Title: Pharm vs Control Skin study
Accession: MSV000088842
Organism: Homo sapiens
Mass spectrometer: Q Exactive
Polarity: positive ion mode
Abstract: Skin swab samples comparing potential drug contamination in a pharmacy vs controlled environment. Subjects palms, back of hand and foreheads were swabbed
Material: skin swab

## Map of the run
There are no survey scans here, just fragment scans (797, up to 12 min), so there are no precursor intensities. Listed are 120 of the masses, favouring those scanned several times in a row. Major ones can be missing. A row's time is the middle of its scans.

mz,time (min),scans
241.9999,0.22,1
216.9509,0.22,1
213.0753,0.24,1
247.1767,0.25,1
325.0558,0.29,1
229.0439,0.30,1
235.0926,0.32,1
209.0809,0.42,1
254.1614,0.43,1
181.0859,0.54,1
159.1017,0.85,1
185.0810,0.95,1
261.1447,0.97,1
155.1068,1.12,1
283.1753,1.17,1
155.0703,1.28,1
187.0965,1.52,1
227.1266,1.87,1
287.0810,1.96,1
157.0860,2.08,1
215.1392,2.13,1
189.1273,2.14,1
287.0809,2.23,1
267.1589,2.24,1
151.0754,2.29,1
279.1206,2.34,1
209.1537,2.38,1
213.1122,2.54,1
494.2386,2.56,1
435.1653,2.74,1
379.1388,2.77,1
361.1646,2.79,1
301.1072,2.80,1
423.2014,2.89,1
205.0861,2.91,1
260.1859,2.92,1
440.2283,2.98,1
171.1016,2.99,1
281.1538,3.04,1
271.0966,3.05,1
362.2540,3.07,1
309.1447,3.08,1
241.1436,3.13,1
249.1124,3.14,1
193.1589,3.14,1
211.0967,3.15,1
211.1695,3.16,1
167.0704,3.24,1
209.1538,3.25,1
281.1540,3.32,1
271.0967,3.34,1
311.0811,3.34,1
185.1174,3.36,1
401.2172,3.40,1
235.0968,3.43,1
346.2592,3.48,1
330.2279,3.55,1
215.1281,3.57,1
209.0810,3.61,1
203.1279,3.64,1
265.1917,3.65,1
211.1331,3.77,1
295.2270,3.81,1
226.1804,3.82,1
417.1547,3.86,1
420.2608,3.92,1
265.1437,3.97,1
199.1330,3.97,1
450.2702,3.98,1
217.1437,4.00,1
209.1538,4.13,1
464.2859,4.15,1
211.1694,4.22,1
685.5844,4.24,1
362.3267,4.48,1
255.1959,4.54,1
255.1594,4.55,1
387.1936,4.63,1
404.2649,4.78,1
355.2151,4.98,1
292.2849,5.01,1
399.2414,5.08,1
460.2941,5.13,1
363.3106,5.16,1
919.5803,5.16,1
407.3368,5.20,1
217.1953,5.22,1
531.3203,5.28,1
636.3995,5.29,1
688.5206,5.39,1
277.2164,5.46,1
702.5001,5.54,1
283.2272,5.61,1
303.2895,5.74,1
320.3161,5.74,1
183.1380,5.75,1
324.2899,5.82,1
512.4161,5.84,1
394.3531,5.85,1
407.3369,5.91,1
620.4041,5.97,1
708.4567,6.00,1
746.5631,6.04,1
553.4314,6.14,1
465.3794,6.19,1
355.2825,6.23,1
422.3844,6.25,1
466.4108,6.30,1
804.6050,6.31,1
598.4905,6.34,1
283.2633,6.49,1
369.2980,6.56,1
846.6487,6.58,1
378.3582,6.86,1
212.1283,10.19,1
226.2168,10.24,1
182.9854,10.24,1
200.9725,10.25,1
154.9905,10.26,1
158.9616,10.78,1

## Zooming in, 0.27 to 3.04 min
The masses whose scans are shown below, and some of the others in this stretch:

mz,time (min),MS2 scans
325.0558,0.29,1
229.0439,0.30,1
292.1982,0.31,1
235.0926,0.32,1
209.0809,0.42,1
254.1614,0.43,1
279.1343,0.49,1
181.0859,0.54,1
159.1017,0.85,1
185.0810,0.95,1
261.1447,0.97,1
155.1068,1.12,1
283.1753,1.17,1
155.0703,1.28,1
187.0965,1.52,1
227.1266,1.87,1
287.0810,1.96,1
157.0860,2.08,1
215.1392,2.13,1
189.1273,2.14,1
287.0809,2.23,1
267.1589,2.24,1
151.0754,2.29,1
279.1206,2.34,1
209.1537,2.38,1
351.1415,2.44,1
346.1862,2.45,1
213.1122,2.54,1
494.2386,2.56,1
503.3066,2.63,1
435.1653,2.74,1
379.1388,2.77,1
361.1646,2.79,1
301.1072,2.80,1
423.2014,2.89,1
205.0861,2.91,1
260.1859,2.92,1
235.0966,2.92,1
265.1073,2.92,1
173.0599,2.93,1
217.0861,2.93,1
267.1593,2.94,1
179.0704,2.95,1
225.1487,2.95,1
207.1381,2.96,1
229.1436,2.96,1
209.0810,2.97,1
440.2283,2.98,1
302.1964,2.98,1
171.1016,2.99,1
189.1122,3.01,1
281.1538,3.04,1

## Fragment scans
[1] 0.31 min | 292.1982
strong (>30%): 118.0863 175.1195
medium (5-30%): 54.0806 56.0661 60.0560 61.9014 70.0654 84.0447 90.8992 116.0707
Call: By mass alone: 118.0863 C5H12NO2+, 116.0707 C5H10NO2+, 84.0447 C4H6NO+, 70.0654 C4H8N+.

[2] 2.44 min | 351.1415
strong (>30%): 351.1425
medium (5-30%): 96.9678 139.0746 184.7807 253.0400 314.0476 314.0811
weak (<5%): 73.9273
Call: Composition C16H24NaO7+; not identified further. This ion alone may not settle the call.

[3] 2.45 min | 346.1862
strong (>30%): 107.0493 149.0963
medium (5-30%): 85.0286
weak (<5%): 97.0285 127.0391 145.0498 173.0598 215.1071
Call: [M+NH4]+ of C16H24O7; probably Rhododendrin, CC(CCc1ccc(O)cc1)OC1OC(CO)C(O)C(O)C1O or a near isomer. Confidence 0.70. Likely class: Fatty Acyls.
Fragment ions:
  85.0286: C4H5O2+
  107.0493: C7H7O+
  127.0391: C6H7O3+
  145.0498: C6H9O4+
  149.0963: C10H13O+
  173.0598: C11H9O2+
  215.1071: C14H15O2+

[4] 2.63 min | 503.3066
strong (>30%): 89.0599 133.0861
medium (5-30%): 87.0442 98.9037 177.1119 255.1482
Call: Likely undecaethylene glycol, OCCOCCOCCOCCOCCOCCOCCOCCOCCOCCOCCO (C22H46O12, [M+H]+). Confidence 0.86. Likely class: Organooxygen compounds.
Fragment ions:
  87.0442: C4H7O2+
  89.0599: C4H9O2+ (*CCOCCO)
  133.0861: C6H13O3+ (*CCOCCOCCO)
  177.1119: C8H17O4+ (*CCOCCOCCOCCO)
Chance of each structure for C22H46O12 [M+H]+:
  undecaethylene glycol, OCCOCCOCCOCCOCCOCCOCCOCCOCCOCCOCCO (0.86)
  not listed (0.14)

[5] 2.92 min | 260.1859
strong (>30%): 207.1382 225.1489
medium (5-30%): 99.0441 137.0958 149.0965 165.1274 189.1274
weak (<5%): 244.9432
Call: Composition C13H26NO4+; not identified further. Confidence 1.00.
Fragment ions:
  99.0441: C5H7O2+
  137.0958: C9H13O+
  149.0965: C10H13O+
  165.1274: C11H17O+
  189.1274: C13H17O+
  207.1382: C13H19O2+ (loss of 2 H2O + NH3)
  225.1489: C13H21O3+ (loss of H2O + NH3)

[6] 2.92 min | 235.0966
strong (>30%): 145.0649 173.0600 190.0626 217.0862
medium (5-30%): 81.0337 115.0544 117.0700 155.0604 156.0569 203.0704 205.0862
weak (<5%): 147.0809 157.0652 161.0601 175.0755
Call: Composition C13H15O4+; not identified further. May be an in-source fragment. Confidence 1.00.
Fragment ions:
  81.0337: C5H5O+
  115.0544: C9H7+
  117.0700: C9H9+
  145.0649: C10H9O+ (loss of C3H6O3)
  173.0600: C11H9O2+ (loss of C2H6O2)
  190.0626: C11H10O3+•
  203.0704: C12H11O3+ (loss of CH4O)
  205.0862: C12H13O3+ (loss of CH2O)
  217.0862: C13H13O3+ (loss of H2O)

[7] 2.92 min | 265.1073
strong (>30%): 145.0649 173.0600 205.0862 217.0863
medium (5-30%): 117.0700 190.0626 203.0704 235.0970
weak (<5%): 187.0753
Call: Composition C14H17O5+; not identified further. Confidence 1.00.
Fragment ions:
  117.0700: C9H9+
  145.0649: C10H9O+
  173.0600: C11H9O2+ (loss of C3H8O3)
  190.0626: C11H10O3+•
  203.0704: C12H11O3+ (loss of C2H6O2)
  205.0862: C12H13O3+ (loss of C2H4O2)
  217.0863: C13H13O3+ (loss of CH4O2)
  235.0970: C13H15O4+ (loss of CH2O)

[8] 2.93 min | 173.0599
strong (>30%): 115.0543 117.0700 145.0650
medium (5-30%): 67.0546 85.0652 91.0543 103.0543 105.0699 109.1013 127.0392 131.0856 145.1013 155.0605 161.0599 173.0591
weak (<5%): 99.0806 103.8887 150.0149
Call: Composition C11H9O2+; not identified further. Confidence 1.00.
Fragment ions:
  91.0543: C7H7+ (loss of C4H2O2)
  103.0543: C8H7+ (loss of C3H2O2)
  115.0543: C9H7+ (loss of C2H2O2)
  117.0700: C9H9+ (loss of C2O2)
  145.0650: C10H9O+ (loss of CO)
  173.0591: C11H9O2+ precursor

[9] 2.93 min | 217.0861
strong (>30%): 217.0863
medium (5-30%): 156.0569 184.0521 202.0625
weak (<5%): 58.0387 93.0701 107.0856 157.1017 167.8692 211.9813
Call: Composition C13H13O3+; not identified further. May be an in-source fragment. Confidence 1.00.
Fragment ions:
  93.0701: C7H9+
  156.0569: C11H8O+•
  184.0521: C12H8O2+•
  202.0625: C12H10O3+•
  217.0863: C13H13O3+ precursor

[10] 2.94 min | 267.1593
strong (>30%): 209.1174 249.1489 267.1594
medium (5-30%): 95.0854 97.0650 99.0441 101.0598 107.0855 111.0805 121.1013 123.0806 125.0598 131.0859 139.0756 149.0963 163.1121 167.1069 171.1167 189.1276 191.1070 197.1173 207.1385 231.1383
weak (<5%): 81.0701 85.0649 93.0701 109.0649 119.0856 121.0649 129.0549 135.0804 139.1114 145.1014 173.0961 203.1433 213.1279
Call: Composition C15H23O4+; not identified further. Confidence 1.00.
Fragment ions:
  81.0701: C6H9+
  85.0649: C5H9O+
  93.0701: C7H9+
  95.0854: C7H11+
  97.0650: C6H9O+
  99.0441: C5H7O2+
  101.0598: C5H9O2+
  107.0855: C8H11+
  111.0805: C7H11O+
  119.0856: C9H11+
  121.0649: C8H9O+
  121.1013: C9H13+
  123.0806: C8H11O+
  125.0598: C7H9O2+
  129.0549: C6H9O3+
  131.0859: C10H11+
  135.0804: C9H11O+
  139.0756: C8H11O2+
  139.1114: C9H15O+
  145.1014: C11H13+
  149.0963: C10H13O+
  163.1121: C11H15O+
  167.1069: C10H15O2+
  171.1167: C13H15+
  173.0961: C12H13O+
  189.1276: C13H17O+ (loss of C2H6O3)
  191.1070: C12H15O2+ (loss of C3H8O2)
  197.1173: C11H17O3+ (loss of C4H6O)
  207.1385: C13H19O2+ (loss of C2H4O2)
  209.1174: C12H17O3+ (loss of C3H6O)
  213.1279: C15H17O+ (loss of 3 H2O)
  231.1383: C15H19O2+ (loss of 2 H2O)
  249.1489: C15H21O3+ (loss of H2O)
  267.1594: C15H23O4+ precursor

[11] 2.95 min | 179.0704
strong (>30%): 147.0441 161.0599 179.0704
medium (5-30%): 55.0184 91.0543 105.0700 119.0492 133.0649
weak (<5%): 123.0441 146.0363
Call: C10H10O3, seen as [M+H]+. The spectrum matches Coniferyl aldehyde, COc1cc(C=CC=O)ccc1O (MSI level 2).
Fragment ions:
  55.0184: C3H3O+
  91.0543: C7H7+ benzyl/tropylium
  105.0700: C8H9+ (loss of C2H2O3)
  119.0492: C8H7O+ (loss of C2H4O2)
  123.0441: C7H7O2+ (*c1ccc(O)c(OC)c1)
  133.0649: C9H9O+ (loss of CH2O2)
  147.0441: C9H7O2+ coumaroyl acylium
  161.0599: C10H9O2+ (loss of H2O)
  179.0704: C10H11O3+ precursor

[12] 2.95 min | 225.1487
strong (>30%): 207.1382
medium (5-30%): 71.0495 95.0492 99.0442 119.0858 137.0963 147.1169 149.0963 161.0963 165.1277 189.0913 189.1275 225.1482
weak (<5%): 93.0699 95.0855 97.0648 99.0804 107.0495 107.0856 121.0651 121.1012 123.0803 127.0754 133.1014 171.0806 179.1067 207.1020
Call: Composition C13H21O3+; not identified further. Confidence 1.00.
Fragment ions:
  71.0495: C4H7O+
  95.0492: C6H7O+
  99.0442: C5H7O2+
  107.0856: C8H11+
  119.0858: C9H11+
  127.0754: C7H11O2+ (loss of C6H10O)
  137.0963: C9H13O+ (loss of C4H8O2)
  147.1169: C11H15+ (loss of C2H6O3)
  149.0963: C10H13O+ (loss of C3H8O2)
  161.0963: C11H13O+
  165.1277: C11H17O+ (loss of C2H4O2)
  179.1067: C11H15O2+ (loss of C2H6O)
  189.1275: C13H17O+ (loss of 2 H2O)
  207.1382: C13H19O2+ (loss of H2O)
  225.1482: C13H21O3+ precursor

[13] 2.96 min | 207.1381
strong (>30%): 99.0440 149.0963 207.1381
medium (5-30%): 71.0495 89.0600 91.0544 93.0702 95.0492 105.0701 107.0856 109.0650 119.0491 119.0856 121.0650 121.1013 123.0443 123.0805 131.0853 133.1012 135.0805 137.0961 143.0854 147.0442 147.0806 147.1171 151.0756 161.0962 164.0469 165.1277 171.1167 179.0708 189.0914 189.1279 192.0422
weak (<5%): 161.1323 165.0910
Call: Composition C13H19O2+; not identified further. Confidence 1.00.
Fragment ions:
  71.0495: C4H7O+
  91.0544: C7H7+
  93.0702: C7H9+
  95.0492: C6H7O+
  99.0440: C5H7O2+
  105.0701: C8H9+
  107.0856: C8H11+
  109.0650: C7H9O+ (loss of C6H10O)
  119.0491: C8H7O+ (loss of C5H12O)
  119.0856: C9H11+ (loss of C4H8O2)
  121.0650: C8H9O+ (loss of C5H10O)
  121.1013: C9H13+ (loss of C4H6O2)
  123.0443: C7H7O2+ (loss of C6H12)
  123.0805: C8H11O+ (loss of C5H8O)
  131.0853: C10H11+ (loss of C3H8O2)
  133.1012: C10H13+ (loss of C3H6O2)
  135.0805: C9H11O+ (loss of C4H8O)
  137.0961: C9H13O+ (loss of C4H6O)
  143.0854: C11H11+
  147.0806: C10H11O+ (loss of C3H8O)
  147.1171: C11H15+ (loss of C2H4O2)
  149.0963: C10H13O+ (loss of C3H6O)
  151.0756: C9H11O2+ (loss of C4H8)
  161.0962: C11H13O+ (loss of C2H6O)
  161.1323: C12H17+ (loss of CH2O2)
  165.0910: C10H13O2+ (loss of C3H6)
  165.1277: C11H17O+ (loss of C2H2O)
  171.1167: C13H15+ (loss of 2 H2O)
  189.1279: C13H17O+ (loss of H2O)
  207.1381: C13H19O2+ precursor

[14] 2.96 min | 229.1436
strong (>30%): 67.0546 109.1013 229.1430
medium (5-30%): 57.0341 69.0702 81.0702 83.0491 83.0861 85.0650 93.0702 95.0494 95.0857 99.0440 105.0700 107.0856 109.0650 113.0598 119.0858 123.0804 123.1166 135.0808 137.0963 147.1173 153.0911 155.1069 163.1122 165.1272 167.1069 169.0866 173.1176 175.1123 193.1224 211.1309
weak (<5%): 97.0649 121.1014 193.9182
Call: Ion C12H21O4+, likely [M+H]+ of C12H20O4; structure open. Confidence 0.90.
Fragment ions:
  57.0341: C3H5O+
  67.0546: C5H7+
  69.0702: C5H9+
  81.0702: C6H9+
  83.0491: C5H7O+
  83.0861: C6H11+
  85.0650: C5H9O+
  93.0702: C7H9+
  95.0494: C6H7O+
  95.0857: C7H11+
  97.0649: C6H9O+
  99.0440: C5H7O2+
  105.0700: C8H9+
  107.0856: C8H11+
  109.0650: C7H9O+
  109.1013: C8H13+
  113.0598: C6H9O2+
  119.0858: C9H11+
  121.1014: C9H13+
  123.0804: C8H11O+
  123.1166: C9H15+
  135.0808: C9H11O+
  137.0963: C9H13O+ (loss of C3H8O3)
  147.1173: C11H15+
  153.0911: C9H13O2+ (loss of C3H8O2)
  155.1069: C9H15O2+ (loss of C3H6O2)
  163.1122: C11H15O+
  165.1272: C11H17O+ (loss of CH2O2 + H2O)
  167.1069: C10H15O2+ (loss of C2H6O2)
  169.0866: C9H13O3+ (loss of C3H8O)
  173.1176: C9H17O3+ (loss of C3H4O)
  175.1123: C12H15O+ (loss of 3 H2O)
  193.1224: C12H17O2+ (loss of 2 H2O)
  229.1430: C12H21O4+ precursor

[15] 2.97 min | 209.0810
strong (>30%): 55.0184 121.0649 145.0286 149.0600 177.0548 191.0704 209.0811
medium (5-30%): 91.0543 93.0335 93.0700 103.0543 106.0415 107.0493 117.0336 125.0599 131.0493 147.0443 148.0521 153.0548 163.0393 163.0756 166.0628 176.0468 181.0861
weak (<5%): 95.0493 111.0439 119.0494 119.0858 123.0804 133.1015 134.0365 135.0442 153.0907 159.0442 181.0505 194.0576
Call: C11H12O4, seen as [M+H]+. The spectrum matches Sinapaldehyde, COc1cc(C=CC=O)cc(OC)c1O (MSI level 2). (Benzenoids > Phenols).
Fragment ions:
  55.0184: C3H3O+
  91.0543: C7H7+ benzyl/tropylium
  93.0700: C7H9+
  103.0543: C8H7+
  107.0493: C7H7O+
  117.0336: C8H5O+ (loss of C3H8O3)
  119.0494: C8H7O+ (loss of C3H6O3)
  121.0649: C8H9O+ (loss of C3H4O3)
  131.0493: C9H7O+ (loss of C2H6O3)
  145.0286: C9H5O2+
  147.0443: C9H7O2+ coumaroyl acylium
  149.0600: C9H9O2+ (loss of C2H4O2)
  153.0548: C8H9O3+ (*c1cc(OC)c(O)c(OC)c1)
  159.0442: C10H7O2+
  177.0548: C10H9O3+ feruloyl acylium
  191.0704: C11H11O3+ (loss of H2O)
  209.0811: C11H13O4+ precursor

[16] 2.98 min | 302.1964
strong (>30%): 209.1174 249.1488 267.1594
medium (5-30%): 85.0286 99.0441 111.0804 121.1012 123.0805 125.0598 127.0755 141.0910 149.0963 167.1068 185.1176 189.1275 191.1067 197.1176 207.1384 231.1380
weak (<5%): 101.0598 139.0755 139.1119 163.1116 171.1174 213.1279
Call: Composition C15H28NO5+; not identified further. Confidence 1.00.
Fragment ions:
  85.0286: C4H5O2+
  99.0441: C5H7O2+
  101.0598: C5H9O2+
  111.0804: C7H11O+
  121.1012: C9H13+
  123.0805: C8H11O+
  125.0598: C7H9O2+
  127.0755: C7H11O2+
  141.0910: C8H13O2+
  149.0963: C10H13O+
  167.1068: C10H15O2+
  171.1174: C13H15+
  185.1176: C10H17O3+
  189.1275: C13H17O+
  191.1067: C12H15O2+
  197.1176: C11H17O3+
  207.1384: C13H19O2+
  209.1174: C12H17O3+
  213.1279: C15H17O+
  231.1380: C15H19O2+
  249.1488: C15H21O3+ (loss of 2 H2O + NH3)
  267.1594: C15H23O4+ (loss of H2O + NH3)

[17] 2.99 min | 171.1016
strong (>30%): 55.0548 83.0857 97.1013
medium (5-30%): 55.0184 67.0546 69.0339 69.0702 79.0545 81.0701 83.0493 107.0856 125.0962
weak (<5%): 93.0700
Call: Composition C9H15O3+; not identified further. Confidence 1.00.
Fragment ions:
  55.0184: C3H3O+
  55.0548: C4H7+
  67.0546: C5H7+
  69.0339: C4H5O+
  69.0702: C5H9+
  79.0545: C6H7+ (loss of C3H8O3)
  81.0701: C6H9+ (loss of C3H6O3)
  83.0493: C5H7O+ (loss of C4H8O2)
  83.0857: C6H11+ (loss of C3H4O3)
  93.0700: C7H9+ (loss of C2H6O3)
  97.1013: C7H13+ (loss of C2H2O3)
  107.0856: C8H11+ (loss of CH2O2 + H2O)
  125.0962: C8H13O+ (loss of CH2O2)

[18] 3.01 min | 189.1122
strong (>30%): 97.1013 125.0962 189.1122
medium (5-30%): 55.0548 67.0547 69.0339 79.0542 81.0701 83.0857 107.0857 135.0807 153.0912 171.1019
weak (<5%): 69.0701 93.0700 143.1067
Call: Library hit: Azelaic acid; C9H16O4; [M+H]+; C(CCCCCC(=O)O)CC(=O)O. Shorthand FA 9:1;O2. No standard was run, so an isomer is possible. Compound class: Fatty Acyls.
Fragment ions:
  55.0548: C4H7+
  67.0547: C5H7+
  69.0339: C4H5O+
  69.0701: C5H9+
  79.0542: C6H7+
  81.0701: C6H9+
  83.0857: C6H11+
  93.0700: C7H9+
  97.1013: C7H13+ (loss of C2H4O4)
  107.0857: C8H11+
  125.0962: C8H13O+ (loss of CH2O2 + H2O)
  135.0807: C9H11O+ (loss of 3 H2O)
  143.1067: C8H15O2+ (loss of CH2O2)
  153.0912: C9H13O2+ (loss of 2 H2O)
  171.1019: C9H15O3+ (loss of H2O)
  189.1122: C9H17O4+ precursor

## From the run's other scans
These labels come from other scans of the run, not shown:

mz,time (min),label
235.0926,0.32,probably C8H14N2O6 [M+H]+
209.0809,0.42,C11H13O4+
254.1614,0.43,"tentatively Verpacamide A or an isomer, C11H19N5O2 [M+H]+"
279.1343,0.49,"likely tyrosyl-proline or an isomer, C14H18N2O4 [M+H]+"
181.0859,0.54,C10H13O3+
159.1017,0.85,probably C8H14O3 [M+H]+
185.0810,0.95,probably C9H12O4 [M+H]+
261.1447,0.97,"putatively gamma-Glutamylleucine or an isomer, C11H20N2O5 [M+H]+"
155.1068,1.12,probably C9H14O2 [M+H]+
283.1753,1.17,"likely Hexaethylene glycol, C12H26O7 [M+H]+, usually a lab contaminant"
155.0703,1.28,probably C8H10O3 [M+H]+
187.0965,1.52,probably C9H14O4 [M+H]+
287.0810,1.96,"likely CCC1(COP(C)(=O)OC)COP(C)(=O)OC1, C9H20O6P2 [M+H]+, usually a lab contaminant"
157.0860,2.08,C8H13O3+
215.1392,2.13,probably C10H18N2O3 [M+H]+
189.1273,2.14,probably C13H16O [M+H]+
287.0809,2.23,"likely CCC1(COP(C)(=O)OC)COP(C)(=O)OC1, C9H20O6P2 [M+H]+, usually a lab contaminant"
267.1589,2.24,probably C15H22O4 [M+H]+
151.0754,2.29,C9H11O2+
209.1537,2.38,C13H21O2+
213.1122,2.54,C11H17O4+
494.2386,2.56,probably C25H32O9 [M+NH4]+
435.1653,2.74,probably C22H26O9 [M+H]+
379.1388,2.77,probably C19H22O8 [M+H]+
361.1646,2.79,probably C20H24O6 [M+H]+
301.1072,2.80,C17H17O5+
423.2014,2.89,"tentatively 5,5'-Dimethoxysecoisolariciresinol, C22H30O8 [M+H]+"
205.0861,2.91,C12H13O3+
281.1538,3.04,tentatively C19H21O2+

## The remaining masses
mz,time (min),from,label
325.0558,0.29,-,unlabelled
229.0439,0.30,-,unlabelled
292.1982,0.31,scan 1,unlabelled
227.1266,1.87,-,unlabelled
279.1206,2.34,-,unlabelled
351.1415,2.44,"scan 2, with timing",probably [M+Na]+ of the molecule that gives 346.1862 (likely Rhododendrin or an isomer)
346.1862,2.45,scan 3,"likely Rhododendrin or an isomer, C16H24O7 [M+NH4]+"
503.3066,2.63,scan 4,"likely undecaethylene glycol, C22H46O12 [M+H]+, usually a lab contaminant"
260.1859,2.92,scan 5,C13H26NO4+
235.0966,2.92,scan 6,C13H15O4+
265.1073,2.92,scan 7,C14H17O5+
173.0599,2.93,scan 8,C11H9O2+
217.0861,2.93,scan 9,C13H13O3+
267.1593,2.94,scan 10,C15H23O4+
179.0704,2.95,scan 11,"putatively Coniferyl aldehyde, C10H10O3 [M+H]+"
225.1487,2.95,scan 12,C13H21O3+
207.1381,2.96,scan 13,C13H19O2+
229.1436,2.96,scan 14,probably C12H20O4 [M+H]+
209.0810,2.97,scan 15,"putatively Sinapaldehyde, C11H12O4 [M+H]+"
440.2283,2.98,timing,"probably [M+NH4]+ of the molecule that gives 423.2014 (tentatively 5,5'-Dimethoxysecoisolariciresinol)"
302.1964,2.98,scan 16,C15H28NO5+
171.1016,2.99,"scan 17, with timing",probably [M+H-H2O]+ of the molecule that gives 189.1122 (putatively Azelaic acid)
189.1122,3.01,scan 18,"putatively Azelaic acid, C9H16O4 [M+H]+"

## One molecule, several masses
- At 2.45 min, 2 masses probably come from one molecule, likely Rhododendrin or an isomer (C16H24O7): 346.1862 [M+NH4]+ and 351.1415 [M+Na]+.
- At 2.89 min, 2 masses probably come from one molecule, tentatively 5,5'-Dimethoxysecoisolariciresinol (C22H30O8): 423.2014 [M+H]+ and 440.2283 [M+NH4]+.
- At 3.01 min, 2 masses probably come from one molecule, putatively Azelaic acid (C9H16O4): 189.1122 [M+H]+ and 171.1016 [M+H-H2O]+.